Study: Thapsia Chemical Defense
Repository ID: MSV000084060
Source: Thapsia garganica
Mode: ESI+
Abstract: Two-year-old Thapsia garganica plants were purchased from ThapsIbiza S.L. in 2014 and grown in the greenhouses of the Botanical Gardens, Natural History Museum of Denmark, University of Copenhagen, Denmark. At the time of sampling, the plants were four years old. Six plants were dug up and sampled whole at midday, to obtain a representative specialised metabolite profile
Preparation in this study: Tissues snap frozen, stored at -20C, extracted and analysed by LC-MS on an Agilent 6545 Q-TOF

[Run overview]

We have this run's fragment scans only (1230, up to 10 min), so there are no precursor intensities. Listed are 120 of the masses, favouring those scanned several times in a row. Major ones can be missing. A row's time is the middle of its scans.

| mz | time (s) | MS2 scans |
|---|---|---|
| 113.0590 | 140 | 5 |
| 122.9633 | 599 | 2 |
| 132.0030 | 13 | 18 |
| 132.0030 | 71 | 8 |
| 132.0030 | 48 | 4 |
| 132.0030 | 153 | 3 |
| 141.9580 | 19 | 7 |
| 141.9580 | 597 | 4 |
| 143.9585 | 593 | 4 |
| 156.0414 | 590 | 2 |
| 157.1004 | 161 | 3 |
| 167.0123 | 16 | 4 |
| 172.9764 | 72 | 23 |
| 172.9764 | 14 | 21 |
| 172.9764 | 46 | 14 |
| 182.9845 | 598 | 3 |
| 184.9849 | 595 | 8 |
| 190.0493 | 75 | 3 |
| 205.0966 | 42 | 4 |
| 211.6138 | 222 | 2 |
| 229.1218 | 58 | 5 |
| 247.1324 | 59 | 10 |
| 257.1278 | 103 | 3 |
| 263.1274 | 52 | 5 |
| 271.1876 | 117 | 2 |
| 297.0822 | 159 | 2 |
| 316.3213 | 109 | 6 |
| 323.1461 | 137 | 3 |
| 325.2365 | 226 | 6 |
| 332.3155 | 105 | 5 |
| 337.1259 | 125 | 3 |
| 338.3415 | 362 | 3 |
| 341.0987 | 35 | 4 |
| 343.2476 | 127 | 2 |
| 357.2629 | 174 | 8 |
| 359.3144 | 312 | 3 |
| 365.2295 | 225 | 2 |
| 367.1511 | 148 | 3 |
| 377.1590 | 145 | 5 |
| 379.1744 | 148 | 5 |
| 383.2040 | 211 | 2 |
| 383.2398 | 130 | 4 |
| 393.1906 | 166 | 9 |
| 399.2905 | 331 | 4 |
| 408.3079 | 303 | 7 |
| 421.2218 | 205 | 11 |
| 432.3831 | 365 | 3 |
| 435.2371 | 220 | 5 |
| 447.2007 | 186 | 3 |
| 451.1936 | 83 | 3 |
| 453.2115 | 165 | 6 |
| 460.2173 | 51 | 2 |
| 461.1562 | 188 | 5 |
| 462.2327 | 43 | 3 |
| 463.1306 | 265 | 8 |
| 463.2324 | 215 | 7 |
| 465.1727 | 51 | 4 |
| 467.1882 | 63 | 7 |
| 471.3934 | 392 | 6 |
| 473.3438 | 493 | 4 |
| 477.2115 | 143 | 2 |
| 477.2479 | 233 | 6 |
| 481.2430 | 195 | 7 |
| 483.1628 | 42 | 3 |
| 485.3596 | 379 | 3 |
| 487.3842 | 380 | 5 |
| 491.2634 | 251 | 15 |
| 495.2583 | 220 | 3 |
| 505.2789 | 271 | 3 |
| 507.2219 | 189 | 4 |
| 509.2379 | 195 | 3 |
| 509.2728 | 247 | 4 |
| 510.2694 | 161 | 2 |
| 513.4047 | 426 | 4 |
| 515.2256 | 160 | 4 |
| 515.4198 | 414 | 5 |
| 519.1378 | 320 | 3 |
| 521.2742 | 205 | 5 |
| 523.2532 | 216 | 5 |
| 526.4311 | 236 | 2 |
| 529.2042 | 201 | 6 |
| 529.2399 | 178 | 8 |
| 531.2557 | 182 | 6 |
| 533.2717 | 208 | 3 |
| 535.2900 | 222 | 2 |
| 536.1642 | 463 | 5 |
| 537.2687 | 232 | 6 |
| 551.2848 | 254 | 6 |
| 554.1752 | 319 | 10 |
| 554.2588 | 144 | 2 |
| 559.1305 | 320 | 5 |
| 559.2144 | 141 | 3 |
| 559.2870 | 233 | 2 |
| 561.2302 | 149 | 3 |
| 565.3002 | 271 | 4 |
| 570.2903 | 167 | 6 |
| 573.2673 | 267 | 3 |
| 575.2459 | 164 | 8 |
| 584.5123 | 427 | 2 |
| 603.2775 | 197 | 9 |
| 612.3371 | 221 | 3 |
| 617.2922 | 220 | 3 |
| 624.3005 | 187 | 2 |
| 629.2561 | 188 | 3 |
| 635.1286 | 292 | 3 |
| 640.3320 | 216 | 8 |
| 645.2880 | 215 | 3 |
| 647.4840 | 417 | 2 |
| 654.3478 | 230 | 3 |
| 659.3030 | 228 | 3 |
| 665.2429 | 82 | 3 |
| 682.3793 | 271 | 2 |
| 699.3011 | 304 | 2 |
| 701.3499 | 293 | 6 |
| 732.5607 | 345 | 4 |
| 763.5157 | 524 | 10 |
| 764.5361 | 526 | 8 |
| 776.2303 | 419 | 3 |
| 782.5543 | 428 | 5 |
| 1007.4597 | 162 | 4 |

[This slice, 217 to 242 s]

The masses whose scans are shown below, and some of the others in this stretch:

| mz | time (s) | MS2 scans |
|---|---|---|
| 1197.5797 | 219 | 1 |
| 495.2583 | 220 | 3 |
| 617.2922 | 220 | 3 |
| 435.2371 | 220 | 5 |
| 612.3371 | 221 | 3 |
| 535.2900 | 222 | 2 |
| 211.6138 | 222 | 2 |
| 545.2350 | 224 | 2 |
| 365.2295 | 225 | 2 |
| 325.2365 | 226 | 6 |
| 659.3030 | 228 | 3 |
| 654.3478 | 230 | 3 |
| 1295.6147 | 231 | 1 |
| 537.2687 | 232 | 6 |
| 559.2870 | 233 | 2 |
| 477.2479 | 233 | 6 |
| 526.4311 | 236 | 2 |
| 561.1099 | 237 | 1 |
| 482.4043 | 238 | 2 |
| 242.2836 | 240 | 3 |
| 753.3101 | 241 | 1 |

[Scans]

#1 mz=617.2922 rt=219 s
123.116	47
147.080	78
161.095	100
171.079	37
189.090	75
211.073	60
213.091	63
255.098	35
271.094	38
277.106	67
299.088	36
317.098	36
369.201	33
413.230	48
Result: Ion formula probably C31H46NaO11+. This scan alone may not settle the call.
Peak formulas, by exact mass: 123.116 C9H15+; 147.080 C10H11O+; 161.095 C11H13O+; 171.079 C12H11O+; 189.090 C12H13O2+; 211.073 C12H12NaO2+; 213.091 C14H13O2+; 255.098 C14H16NaO3+; 277.106 C15H17O5+; 317.098 C15H18NaO6+; 369.201 C21H30NaO4+
Chance of each structure for C31H46O11 [M+Na]+: COC1C(O)C(C)OC(OC2CC3CCC4C(CCC5(C)C(C6=CC(=O)OC6)CCC45O)C3(O)C(OC(C)=O)C2)C1O (11%); CCC(C)CCCCC(=O)OC1C(O)C(C)=C2C1C(C)(OC(C)=O)CC(OC(=O)C=C(C)C)C1(O)C2OC(=O)C1(C)O (in silico) (4%); other (85%)

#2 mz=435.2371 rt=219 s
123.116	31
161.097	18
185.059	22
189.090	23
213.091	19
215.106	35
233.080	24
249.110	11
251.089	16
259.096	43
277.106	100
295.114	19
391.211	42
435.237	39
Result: Ion formula probably C24H35O7+. Possibly formed in the source.
Peak formulas, by exact mass: 123.116 C9H15+; 161.097 C11H13O+; 185.059 C12H9O2+; 189.090 C12H13O2+; 213.091 C14H13O2+; 215.106 C14H15O2+; 233.080 C13H13O4+; 249.110 C14H17O4+; 251.089 C13H15O5+; 259.096 C15H15O4+; 277.106 C15H17O5+; 391.211 C22H31O6+ (C2H4O lost); 435.237 precursor

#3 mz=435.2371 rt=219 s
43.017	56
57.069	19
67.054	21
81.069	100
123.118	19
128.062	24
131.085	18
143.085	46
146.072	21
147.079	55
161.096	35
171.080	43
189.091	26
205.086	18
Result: Likely formula C24H34O7 ([M+H]+, ion C24H35O7+).
Peak formulas, by exact mass: 43.017 C2H3O+; 57.069 C4H9+; 67.054 C5H7+; 81.069 C6H9+; 123.118 C9H15+; 128.062 C10H8+•; 131.085 C10H11+; 143.085 C11H11+; 146.072 C10H10O+•; 147.079 C10H11O+; 161.096 C11H13O+; 171.080 C12H11O+; 189.091 C12H13O2+; 205.086 C12H13O3+

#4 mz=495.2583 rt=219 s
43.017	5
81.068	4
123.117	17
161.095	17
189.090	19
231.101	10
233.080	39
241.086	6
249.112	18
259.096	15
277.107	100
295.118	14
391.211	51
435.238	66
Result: Composition C26H39O9+; not identified further. Possibly formed in the source.
Peak formulas, by exact mass: 43.017 C2H3O+; 123.117 C9H15+; 161.095 C11H13O+; 189.090 C12H13O2+; 231.101 C14H15O3+; 233.080 C13H13O4+; 241.086 C15H13O3+; 249.112 C14H17O4+; 259.096 C15H15O4+; 277.107 C15H17O5+; 295.118 C15H19O6+; 391.211 C22H31O6+; 435.238 C24H35O7+ (C2H4O2 lost)

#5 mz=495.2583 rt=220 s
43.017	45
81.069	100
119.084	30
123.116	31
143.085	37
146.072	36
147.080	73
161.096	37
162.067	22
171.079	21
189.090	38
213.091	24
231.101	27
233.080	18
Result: Composition C26H39O9+; not identified further.
Peak formulas, by exact mass: 43.017 C2H3O+; 81.069 C6H9+; 123.116 C9H15+; 143.085 C11H11+; 146.072 C10H10O+•; 147.080 C10H11O+; 161.096 C11H13O+; 162.067 C10H10O2+•; 171.079 C12H11O+; 189.090 C12H13O2+; 213.091 C14H13O2+; 231.101 C14H15O3+; 233.080 C13H13O4+

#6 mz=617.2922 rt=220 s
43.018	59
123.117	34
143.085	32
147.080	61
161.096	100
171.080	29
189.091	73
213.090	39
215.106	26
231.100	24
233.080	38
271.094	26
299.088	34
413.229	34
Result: Ion formula probably C31H46NaO11+. This scan alone may not settle the call.
Peak formulas, by exact mass: 43.018 C2H3O+; 123.117 C9H15+; 143.085 C11H11+; 147.080 C10H11O+; 161.096 C11H13O+; 171.080 C12H11O+; 189.091 C12H13O2+; 213.090 C14H13O2+; 215.106 C14H15O2+; 233.080 C13H13O4+; 271.094 C14H16NaO4+; 299.088 C15H16NaO5+
Chance of each structure for C31H46O11 [M+Na]+: COC1C(O)C(C)OC(OC2CC3CCC4C(CCC5(C)C(C6=CC(=O)OC6)CCC45O)C3(O)C(OC(C)=O)C2)C1O (11%); CCC(C)CCCCC(=O)OC1C(O)C(C)=C2C1C(C)(OC(C)=O)CC(OC(=O)C=C(C)C)C1(O)C2OC(=O)C1(C)O (in silico) (4%); other (85%)

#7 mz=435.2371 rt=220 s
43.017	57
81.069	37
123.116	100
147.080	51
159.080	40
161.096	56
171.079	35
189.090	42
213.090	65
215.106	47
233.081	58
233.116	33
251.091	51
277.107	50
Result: Ion formula probably C24H35O7+.
Peak formulas, by exact mass: 43.017 C2H3O+; 81.069 C6H9+; 123.116 C9H15+; 147.080 C10H11O+; 159.080 C11H11O+; 161.096 C11H13O+; 171.079 C12H11O+; 189.090 C12H13O2+; 213.090 C14H13O2+; 215.106 C14H15O2+; 233.081 C13H13O4+; 233.116 C14H17O3+; 251.091 C13H15O5+; 277.107 C15H17O5+

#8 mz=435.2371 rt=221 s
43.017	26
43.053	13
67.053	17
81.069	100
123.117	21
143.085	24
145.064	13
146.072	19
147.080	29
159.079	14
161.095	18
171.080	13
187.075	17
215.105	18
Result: Likely formula C24H34O7 ([M+H]+, ion C24H35O7+).
Peak formulas, by exact mass: 43.017 C2H3O+; 43.053 C3H7+; 67.053 C5H7+; 81.069 C6H9+; 123.117 C9H15+; 143.085 C11H11+; 145.064 C10H9O+; 146.072 C10H10O+•; 147.080 C10H11O+; 159.079 C11H11O+; 161.095 C11H13O+; 171.080 C12H11O+; 187.075 C12H11O2+; 215.105 C14H15O2+

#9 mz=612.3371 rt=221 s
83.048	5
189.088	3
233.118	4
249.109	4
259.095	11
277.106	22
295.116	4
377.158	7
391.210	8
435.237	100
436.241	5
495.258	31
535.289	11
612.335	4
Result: Likely formula C31H46O11 ([M+NH4]+, ion C31H50NO11+). Likely class: Carboxylic acids and derivatives.
Peak formulas, by exact mass: 83.048 C5H7O+; 259.095 C15H15O4+; 277.106 C15H17O5+; 295.116 C15H19O6+; 377.158 C20H25O7+; 391.210 C22H31O6+; 435.237 C24H35O7+; 495.258 C26H39O9+; 535.289 C29H43O9+ (C2H7NO2 lost); 612.335 precursor

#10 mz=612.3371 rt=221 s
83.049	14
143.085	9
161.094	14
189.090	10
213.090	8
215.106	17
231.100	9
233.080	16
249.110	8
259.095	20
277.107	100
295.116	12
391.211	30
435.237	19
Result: Likely formula C31H46O11 ([M+NH4]+, ion C31H50NO11+). Likely class: Carboxylic acids and derivatives.
Peak formulas, by exact mass: 83.049 C5H7O+; 143.085 C11H11+; 161.094 C11H13O+; 189.090 C12H13O2+; 213.090 C14H13O2+; 215.106 C14H15O2+; 231.100 C14H15O3+; 233.080 C13H13O4+; 249.110 C14H17O4+; 259.095 C15H15O4+; 277.107 C15H17O5+; 295.116 C15H19O6+; 391.211 C22H31O6+; 435.237 C24H35O7+

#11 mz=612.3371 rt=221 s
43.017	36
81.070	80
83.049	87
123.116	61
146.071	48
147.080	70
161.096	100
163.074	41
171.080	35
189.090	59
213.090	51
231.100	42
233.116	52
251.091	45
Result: Likely formula C31H46O11 ([M+NH4]+, ion C31H50NO11+).
Peak formulas, by exact mass: 43.017 C2H3O+; 81.070 C6H9+; 83.049 C5H7O+; 123.116 C9H15+; 146.071 C10H10O+•; 147.080 C10H11O+; 161.096 C11H13O+; 163.074 C10H11O2+; 171.080 C12H11O+; 189.090 C12H13O2+; 213.090 C14H13O2+; 231.100 C14H15O3+; 233.116 C14H17O3+; 251.091 C13H15O5+

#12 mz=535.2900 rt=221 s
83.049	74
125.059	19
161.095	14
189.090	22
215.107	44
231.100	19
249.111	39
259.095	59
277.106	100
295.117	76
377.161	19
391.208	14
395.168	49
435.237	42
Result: Ion formula probably C29H43O9+.
Peak formulas, by exact mass: 83.049 C5H7O+; 125.059 C7H9O2+; 161.095 C11H13O+; 189.090 C12H13O2+; 215.107 C14H15O2+; 231.100 C14H15O3+; 249.111 C14H17O4+; 259.095 C15H15O4+; 277.106 C15H17O5+; 295.117 C15H19O6+; 377.161 C20H25O7+; 391.208 C22H31O6+; 395.168 C20H27O8+; 435.237 C24H35O7+

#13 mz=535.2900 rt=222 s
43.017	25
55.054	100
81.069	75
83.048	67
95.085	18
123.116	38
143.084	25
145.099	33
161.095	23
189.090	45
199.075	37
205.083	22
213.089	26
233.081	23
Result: Ion formula probably C29H43O9+.
Peak formulas, by exact mass: 43.017 C2H3O+; 55.054 C4H7+; 81.069 C6H9+; 83.048 C5H7O+; 95.085 C7H11+; 123.116 C9H15+; 143.084 C11H11+; 161.095 C11H13O+; 189.090 C12H13O2+; 199.075 C13H11O2+; 213.089 C14H13O2+; 233.081 C13H13O4+

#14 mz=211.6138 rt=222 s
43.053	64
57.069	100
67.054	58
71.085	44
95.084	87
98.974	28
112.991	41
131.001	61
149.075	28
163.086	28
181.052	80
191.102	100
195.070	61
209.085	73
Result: No confident formula. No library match.

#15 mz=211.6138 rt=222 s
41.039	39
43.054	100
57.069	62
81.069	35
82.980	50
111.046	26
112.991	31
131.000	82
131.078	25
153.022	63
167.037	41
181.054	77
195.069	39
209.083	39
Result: No confident formula. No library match.

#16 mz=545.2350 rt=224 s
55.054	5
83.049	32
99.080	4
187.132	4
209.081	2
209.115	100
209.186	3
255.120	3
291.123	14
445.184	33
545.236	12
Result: Likely Neohelmanthicin C, CC=C(C)C(=O)OC(c1cc(OC)c2c(c1)OCO2)C(C)OC(=O)C(C)(O)C(C)OC(=O)CCCCC (C27H38O10, [M+Na]+). Likely class: Benzodioxoles.
Peak formulas, by exact mass: 55.054 C4H7+; 83.049 C5H7O+ (piece *C(=O)C(C)=CC); 187.132 C10H19O3+ (piece *C(C)(O)C(C)OC(=O)CCCCC); 209.115 C10H18NaO3+; 291.123 C16H19O5+ (piece *C(C)C(OC(=O)C(C)=CC)c1cc(OC)c2c(c1)OCO2); 545.236 precursor
Chance of each structure for C27H38O10 [M+Na]+: Neohelmanthicin C, CC=C(C)C(=O)OC(c1cc(OC)c2c(c1)OCO2)C(C)OC(=O)C(C)(O)C(C)OC(=O)CCCCC (73%); other (27%)

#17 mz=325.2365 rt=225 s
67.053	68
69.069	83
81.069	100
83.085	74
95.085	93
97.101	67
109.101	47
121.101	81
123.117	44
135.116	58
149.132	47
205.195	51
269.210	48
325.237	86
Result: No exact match. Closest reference: MG 16:1 ([M+H-H2O]+ 311.2581), shifted by +13.9793 (+O -H2). Ion formula C19H33O4+. Most simply CH2 oxidized to a carbonyl, position undetermined. The formula is firmer than the structure.
Peak formulas, by exact mass: 67.053 C5H7+; 69.069 C5H9+; 81.069 C6H9+; 83.085 C6H11+; 95.085 C7H11+; 97.101 C7H13+; 109.101 C8H13+; 121.101 C9H13+; 123.117 C9H15+; 135.116 C10H15+; 149.132 C11H17+; 325.237 precursor

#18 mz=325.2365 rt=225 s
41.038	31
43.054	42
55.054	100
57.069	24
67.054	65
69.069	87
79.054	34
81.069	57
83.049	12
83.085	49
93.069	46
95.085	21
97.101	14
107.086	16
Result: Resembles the [M+H-H2O]+ spectrum of Prostaglandin H1 (CCCCCC(O)C=CC1C2CC(OO2)C1CCCCCCC(=O)O, m/z 337.2373); the precursor differs by -C. Ion formula C19H33O4+. The formula is firmer than the structure.
Peak formulas, by exact mass: 43.054 C3H7+; 55.054 C4H7+; 57.069 C4H9+; 67.054 C5H7+; 69.069 C5H9+; 79.054 C6H7+; 81.069 C6H9+; 83.085 C6H11+; 93.069 C7H9+; 95.085 C7H11+; 97.101 C7H13+; 107.086 C8H11+

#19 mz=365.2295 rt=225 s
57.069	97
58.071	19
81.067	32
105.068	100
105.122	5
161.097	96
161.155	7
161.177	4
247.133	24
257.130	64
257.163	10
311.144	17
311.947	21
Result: Likely formula C19H34O5 ([M+Na]+, ion C19H34NaO5+). This ion alone may not settle the call.
Peak formulas, by exact mass: 57.069 C4H9+; 161.097 C11H13O+

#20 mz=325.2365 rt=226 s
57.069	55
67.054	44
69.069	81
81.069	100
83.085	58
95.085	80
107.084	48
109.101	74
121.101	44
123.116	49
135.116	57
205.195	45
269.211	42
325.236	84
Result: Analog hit: MG 16:1 | [M+H-H2O]+ | delta +13.9793 | +O -H2. That gives C19H33O4+. Likely change: CH2 oxidized to a carbonyl. Treat the relationship as a lead only.
Peak formulas, by exact mass: 57.069 C4H9+; 67.054 C5H7+; 69.069 C5H9+; 81.069 C6H9+; 83.085 C6H11+; 95.085 C7H11+; 107.084 C8H11+; 109.101 C8H13+; 121.101 C9H13+; 123.116 C9H15+; 135.116 C10H15+; 325.236 precursor

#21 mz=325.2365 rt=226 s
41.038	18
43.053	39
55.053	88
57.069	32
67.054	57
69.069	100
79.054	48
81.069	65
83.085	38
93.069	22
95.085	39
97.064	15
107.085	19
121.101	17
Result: Composition C19H33O4+; not identified further.
Peak formulas, by exact mass: 41.038 C3H5+; 43.053 C3H7+; 55.053 C4H7+; 57.069 C4H9+; 67.054 C5H7+; 69.069 C5H9+; 79.054 C6H7+; 81.069 C6H9+; 83.085 C6H11+; 93.069 C7H9+; 95.085 C7H11+; 97.064 C6H9O+; 107.085 C8H11+; 121.101 C9H13+

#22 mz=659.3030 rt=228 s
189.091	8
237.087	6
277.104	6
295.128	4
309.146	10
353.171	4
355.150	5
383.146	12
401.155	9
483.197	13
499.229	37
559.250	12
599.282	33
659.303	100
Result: Likely formula C33H48O12 ([M+Na]+, ion C33H48NaO12+). Likely class: Carboxylic acids and derivatives.
Peak formulas, by exact mass: 189.091 C12H13O2+; 237.087 C14H14NaO2+; 277.104 C13H18NaO5+; 295.128 C17H20NaO3+; 353.171 C20H26NaO4+; 355.150 C19H24NaO5+; 401.155 C20H26NaO7+; 483.197 C25H32NaO8+; 599.282 C31H44NaO10+ (C2H4O2 lost); 659.303 precursor
Chance of each structure for C33H48O12 [M+Na]+: CC=C(C)C(=O)OC1C(C)=C2C(C1OC(=O)CCCCCCC)C(C)(OC(C)=O)CC(OC(=O)CC)C1(O)C2OC(=O)C1(C)O (7%); CC=C(C)C(=O)OC1C(C)=C2C(C1OC(=O)CCCCC)C(C)(OC(C)=O)CC(OC(=O)C(C)CC)C1(O)C2OC(=O)C1(C)O (in silico) (7%); CC=C(C)C(=O)OC1C(C)=C2C(C1OC(=O)CCCCC)C(C)(OC(C)=O)CC(OC(=O)CCC)C1(O)C2OC2OCOC21C (4%); other (82%)

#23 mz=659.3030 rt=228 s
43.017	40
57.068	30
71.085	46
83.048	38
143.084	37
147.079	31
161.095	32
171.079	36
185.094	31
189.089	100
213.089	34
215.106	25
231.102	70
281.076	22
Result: Likely formula C33H48O12 ([M+Na]+, ion C33H48NaO12+). This scan alone may not settle the call.
Peak formulas, by exact mass: 43.017 C2H3O+; 71.085 C5H11+; 83.048 C5H7O+; 143.084 C11H11+; 147.079 C10H11O+; 161.095 C11H13O+; 171.079 C12H11O+; 215.106 C14H15O2+; 231.102 C14H15O3+; 281.076 C15H14NaO4+
Chance of each structure for C33H48O12 [M+Na]+: CC=C(C)C(=O)OC1C(C)=C2C(C1OC(=O)CCCCCC)C(C)(OC(C)=O)CC(OC(=O)CCC)C1(O)C2OC(=O)C1(C)O (in silico) (7%); CC=C(C)C(=O)OC1C(C)=C2C(C1OC(=O)CCCCCCC)C(C)(OC(C)=O)CC(OC(=O)CC)C1(O)C2OC(=O)C1(C)O (5%); CC=C(C)C(=O)OC1C(C)=C2C(C1OC(=O)CCCCC)C(C)(OC(C)=O)CC(OC(=O)CCC)C1(O)C2OC2OCOC21C (4%); other (84%)

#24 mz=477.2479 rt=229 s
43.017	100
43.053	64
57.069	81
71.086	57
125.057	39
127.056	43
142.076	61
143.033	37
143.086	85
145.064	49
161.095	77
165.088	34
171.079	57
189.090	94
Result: Ion formula probably C26H37O8+. Possibly formed in the source.
Peak formulas, by exact mass: 43.017 C2H3O+; 43.053 C3H7+; 57.069 C4H9+; 71.086 C5H11+; 142.076 C11H10+•; 143.033 C6H7O4+; 143.086 C11H11+; 145.064 C10H9O+; 161.095 C11H13O+; 171.079 C12H11O+; 189.090 C12H13O2+

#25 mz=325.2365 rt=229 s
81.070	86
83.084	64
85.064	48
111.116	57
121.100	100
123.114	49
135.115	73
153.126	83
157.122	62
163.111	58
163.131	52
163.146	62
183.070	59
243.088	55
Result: Ion formula probably C19H33O4+.
Peak formulas, by exact mass: 81.070 C6H9+; 85.064 C5H9O+; 111.116 C8H15+; 121.100 C9H13+; 135.115 C10H15+; 153.126 C10H17O+; 157.122 C9H17O2+; 163.111 C11H15O+; 163.146 C12H19+
Chance of each structure for C19H32O4 [M+H]+: C=CC(C)(CCC1C(C)(C)CCCC1(C)OC(C)=O)OC(C)=O (20%); CC(=O)OCC1C(C)(OC(C)=O)CCC2C(C)(C)CCCC21C (8%); 11,12-Diacetoxydrimane, CC(=O)OCC1CCC2C(C)(C)CCCC2(C)C1COC(C)=O (5%); other (67%)

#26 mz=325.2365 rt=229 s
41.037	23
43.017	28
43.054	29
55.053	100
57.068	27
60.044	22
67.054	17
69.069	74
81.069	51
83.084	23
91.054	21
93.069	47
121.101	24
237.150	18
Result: Composition C19H33O4+; not identified further.
Peak formulas, by exact mass: 43.017 C2H3O+; 43.054 C3H7+; 55.053 C4H7+; 67.054 C5H7+; 69.069 C5H9+; 81.069 C6H9+; 83.084 C6H11+; 91.054 C7H7+; 93.069 C7H9+; 121.101 C9H13+

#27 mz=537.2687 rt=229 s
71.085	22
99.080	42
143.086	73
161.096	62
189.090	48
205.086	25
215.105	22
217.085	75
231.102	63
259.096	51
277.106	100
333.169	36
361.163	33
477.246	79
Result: Likely formula C28H40O10 ([M+H]+, ion C28H41O10+).
Peak formulas, by exact mass: 71.085 C5H11+; 99.080 C6H11O+; 143.086 C11H11+; 161.096 C11H13O+; 189.090 C12H13O2+; 205.086 C12H13O3+; 215.105 C14H15O2+; 217.085 C13H13O3+; 231.102 C14H15O3+; 259.096 C15H15O4+; 277.106 C15H17O5+; 333.169 C19H25O5+; 361.163 C20H25O6+; 477.246 C26H37O8+ (C2H4O2 lost)

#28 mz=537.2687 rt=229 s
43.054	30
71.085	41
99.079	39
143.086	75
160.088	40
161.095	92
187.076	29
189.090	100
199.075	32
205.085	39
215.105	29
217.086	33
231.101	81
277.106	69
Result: Likely formula C28H40O10 ([M+H]+, ion C28H41O10+).
Peak formulas, by exact mass: 43.054 C3H7+; 71.085 C5H11+; 143.086 C11H11+; 160.088 C11H12O+•; 161.095 C11H13O+; 187.076 C12H11O2+; 189.090 C12H13O2+; 199.075 C13H11O2+; 205.085 C12H13O3+; 215.105 C14H15O2+; 217.086 C13H13O3+; 231.101 C14H15O3+; 277.106 C15H17O5+

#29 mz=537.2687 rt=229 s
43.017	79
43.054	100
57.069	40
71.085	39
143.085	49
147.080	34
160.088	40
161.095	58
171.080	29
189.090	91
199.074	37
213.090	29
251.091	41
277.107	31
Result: Composition C28H41O10+; not identified further.
Peak formulas, by exact mass: 43.017 C2H3O+; 43.054 C3H7+; 57.069 C4H9+; 71.085 C5H11+; 143.085 C11H11+; 147.080 C10H11O+; 160.088 C11H12O+•; 161.095 C11H13O+; 171.080 C12H11O+; 189.090 C12H13O2+; 199.074 C13H11O2+; 213.090 C14H13O2+; 251.091 C13H15O5+; 277.107 C15H17O5+

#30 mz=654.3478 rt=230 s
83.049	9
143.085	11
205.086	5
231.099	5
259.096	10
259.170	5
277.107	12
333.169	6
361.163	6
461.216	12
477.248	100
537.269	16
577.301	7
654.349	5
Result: Comes out with scan 22, and together they fit one molecule, C33H48O12, as [M+Na]+ there and [M+NH4]+ here. So this ion is probably C33H52NO12+.
Peak formulas, by exact mass: 83.049 C5H7O+; 143.085 C11H11+; 205.086 C12H13O3+; 259.096 C15H15O4+; 259.170 C17H23O2+; 277.107 C15H17O5+; 333.169 C19H25O5+; 361.163 C20H25O6+; 461.216 C25H33O8+; 477.248 C26H37O8+; 537.269 C28H41O10+; 577.301 C31H45O10+ (C2H7NO2 lost); 654.349 precursor
Chance of each structure for C33H48O12 [M+NH4]+: CC=C(C)C(=O)OC1C(C)=C2C(C1OC(=O)CCCCC)C(C)(OC(C)=O)CC(OC(=O)C(C)CC)C1(O)C2OC(=O)C1(C)O (in silico) (8%); CC=C(C)C(=O)OC1C(C)=C2C(C1OC(=O)CCCCCCC)C(C)(OC(C)=O)CC(OC(=O)CC)C1(O)C2OC(=O)C1(C)O (5%); CC=C(C)C(=O)OC1C(C)=C2C(C1OC(=O)CCCCC)C(C)(OC(C)=O)CC(OC(=O)CCC)C1(O)C2OC2OCOC21C (3%); other (84%)

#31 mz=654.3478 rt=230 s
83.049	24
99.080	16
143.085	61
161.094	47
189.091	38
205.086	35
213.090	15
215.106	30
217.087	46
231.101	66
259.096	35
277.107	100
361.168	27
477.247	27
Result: Elutes with scan 22, and the two masses fit one molecule, C33H48O12, as [M+Na]+ there and [M+NH4]+ here. So this ion is probably C33H52NO12+.
Peak formulas, by exact mass: 83.049 C5H7O+; 99.080 C6H11O+; 143.085 C11H11+; 189.091 C12H13O2+; 205.086 C12H13O3+; 213.090 C14H13O2+; 215.106 C14H15O2+; 217.087 C13H13O3+; 231.101 C14H15O3+; 259.096 C15H15O4+; 277.107 C15H17O5+; 361.168 C13H29O11+; 477.247 C26H37O8+
Chance of each structure for C33H48O12 [M+NH4]+: CC=C(C)C(=O)OC1C(C)=C2C(C1OC(=O)CCCCC)C(C)(OC(C)=O)CC(OC(=O)C(C)CC)C1(O)C2OC(=O)C1(C)O (in silico) (7%); CC=C(C)C(=O)OC1C(C)=C2C(C1OC(=O)CCCCCCC)C(C)(OC(C)=O)CC(OC(=O)CC)C1(O)C2OC(=O)C1(C)O (6%); other (87%)

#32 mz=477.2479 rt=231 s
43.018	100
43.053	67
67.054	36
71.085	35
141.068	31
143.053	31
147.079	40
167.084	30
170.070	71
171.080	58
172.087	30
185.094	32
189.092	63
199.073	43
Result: Ion formula probably C26H37O8+. Possibly formed in the source.

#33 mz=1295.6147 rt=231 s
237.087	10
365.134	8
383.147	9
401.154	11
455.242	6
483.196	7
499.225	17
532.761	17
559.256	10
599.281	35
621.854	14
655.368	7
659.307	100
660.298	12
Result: Appears at about the same time as scan 22, and the two masses fit one molecule, C33H48O12, as [M+Na]+ there and [2M+Na]+ here. So this ion is probably C66H96NaO24+.

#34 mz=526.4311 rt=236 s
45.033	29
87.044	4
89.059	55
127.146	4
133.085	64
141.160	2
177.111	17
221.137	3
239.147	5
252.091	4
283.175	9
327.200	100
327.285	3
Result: Likely formula C27H56O8 ([M+NH4]+, ion C27H60NO8+). Likely class: Organooxygen compounds.
Peak formulas, by exact mass: 45.033 C2H5O+; 239.147 C10H23O6+; 283.175 C12H27O7+; 327.200 C14H31O8+
Chance of each structure for C27H56O8 [M+NH4]+: CCCCCCCCCCCCCOCCOCCOCCOCCOCCOCCOCCO (19%); CCCCCCCCCCCC(C)OCCOCCOCCOCCOCCOCCOCCO (in silico) (10%); other (71%)

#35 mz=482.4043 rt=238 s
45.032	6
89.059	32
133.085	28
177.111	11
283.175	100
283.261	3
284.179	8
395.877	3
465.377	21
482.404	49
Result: Likely formula C25H52O7 ([M+NH4]+, ion C25H56NO7+). Likely class: Organooxygen compounds.
Peak formulas, by exact mass: 45.032 C2H5O+; 283.175 C12H27O7+; 465.377 C25H53O7+ (NH3 lost); 482.404 precursor
Chance of each structure for C25H52O7 [M+NH4]+: CCCCCCCCCCCCCOCCOCCOCCOCCOCCOCCO (20%); CCCCCCCCCCCC(C)OCCOCCOCCOCCOCCOCCO (in silico) (10%); other (70%)

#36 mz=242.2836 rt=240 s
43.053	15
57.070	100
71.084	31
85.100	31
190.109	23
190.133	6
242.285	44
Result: Composition C16H36N+; not identified further. Likely class: Organonitrogen compounds.
Peak formulas, by exact mass: 57.070 C4H9+; 85.100 C6H13+; 242.285 precursor

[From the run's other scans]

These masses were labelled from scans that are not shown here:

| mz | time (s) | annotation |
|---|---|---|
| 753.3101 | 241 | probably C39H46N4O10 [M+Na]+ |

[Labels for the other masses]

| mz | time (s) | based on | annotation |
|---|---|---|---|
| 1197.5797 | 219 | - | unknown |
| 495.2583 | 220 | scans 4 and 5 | C26H39O9+ |
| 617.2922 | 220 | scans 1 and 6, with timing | probably [M+Na]+ of the molecule that gives 612.3371 (C31H46O11) |
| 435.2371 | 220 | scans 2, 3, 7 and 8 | probably C24H34O7 [M+H]+ |
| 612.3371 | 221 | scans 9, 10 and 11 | probably C31H46O11 [M+NH4]+ |
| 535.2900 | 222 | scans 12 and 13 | tentatively C29H43O9+ |
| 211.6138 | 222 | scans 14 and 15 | unknown |
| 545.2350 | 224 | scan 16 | likely Neohelmanthicin C, C27H38O10 [M+Na]+ |
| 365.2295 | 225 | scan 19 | probably C19H34O5 [M+Na]+ |
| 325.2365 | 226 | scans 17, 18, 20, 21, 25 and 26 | C19H33O4+ |
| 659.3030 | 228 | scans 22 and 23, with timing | probably [M+Na]+ of the molecule that gives 654.3478 (C33H48O12) |
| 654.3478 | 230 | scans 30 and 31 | probably C33H48O12 [M+NH4]+ |
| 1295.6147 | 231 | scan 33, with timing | probably [2M+Na]+ of the molecule that gives 654.3478 (C33H48O12) |
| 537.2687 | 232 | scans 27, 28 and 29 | probably C28H40O10 [M+H]+ |
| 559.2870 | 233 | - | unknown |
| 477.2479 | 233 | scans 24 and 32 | tentatively C26H37O8+ |
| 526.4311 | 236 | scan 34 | probably C27H56O8 [M+NH4]+ |
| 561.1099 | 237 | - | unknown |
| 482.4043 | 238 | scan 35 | probably C25H52O7 [M+NH4]+ |
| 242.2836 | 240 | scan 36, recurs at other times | C16H36N+ (perhaps background, or a peak's tail) |

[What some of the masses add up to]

- At 221 s, 2 masses probably come from one molecule, C31H46O11: 612.3371 [M+NH4]+ and 617.2922 [M+Na]+.
- At 230 s, 3 masses probably come from one molecule, C33H48O12: 654.3478 [M+NH4]+, 659.3030 [M+Na]+ and 1295.6147 [2M+Na]+.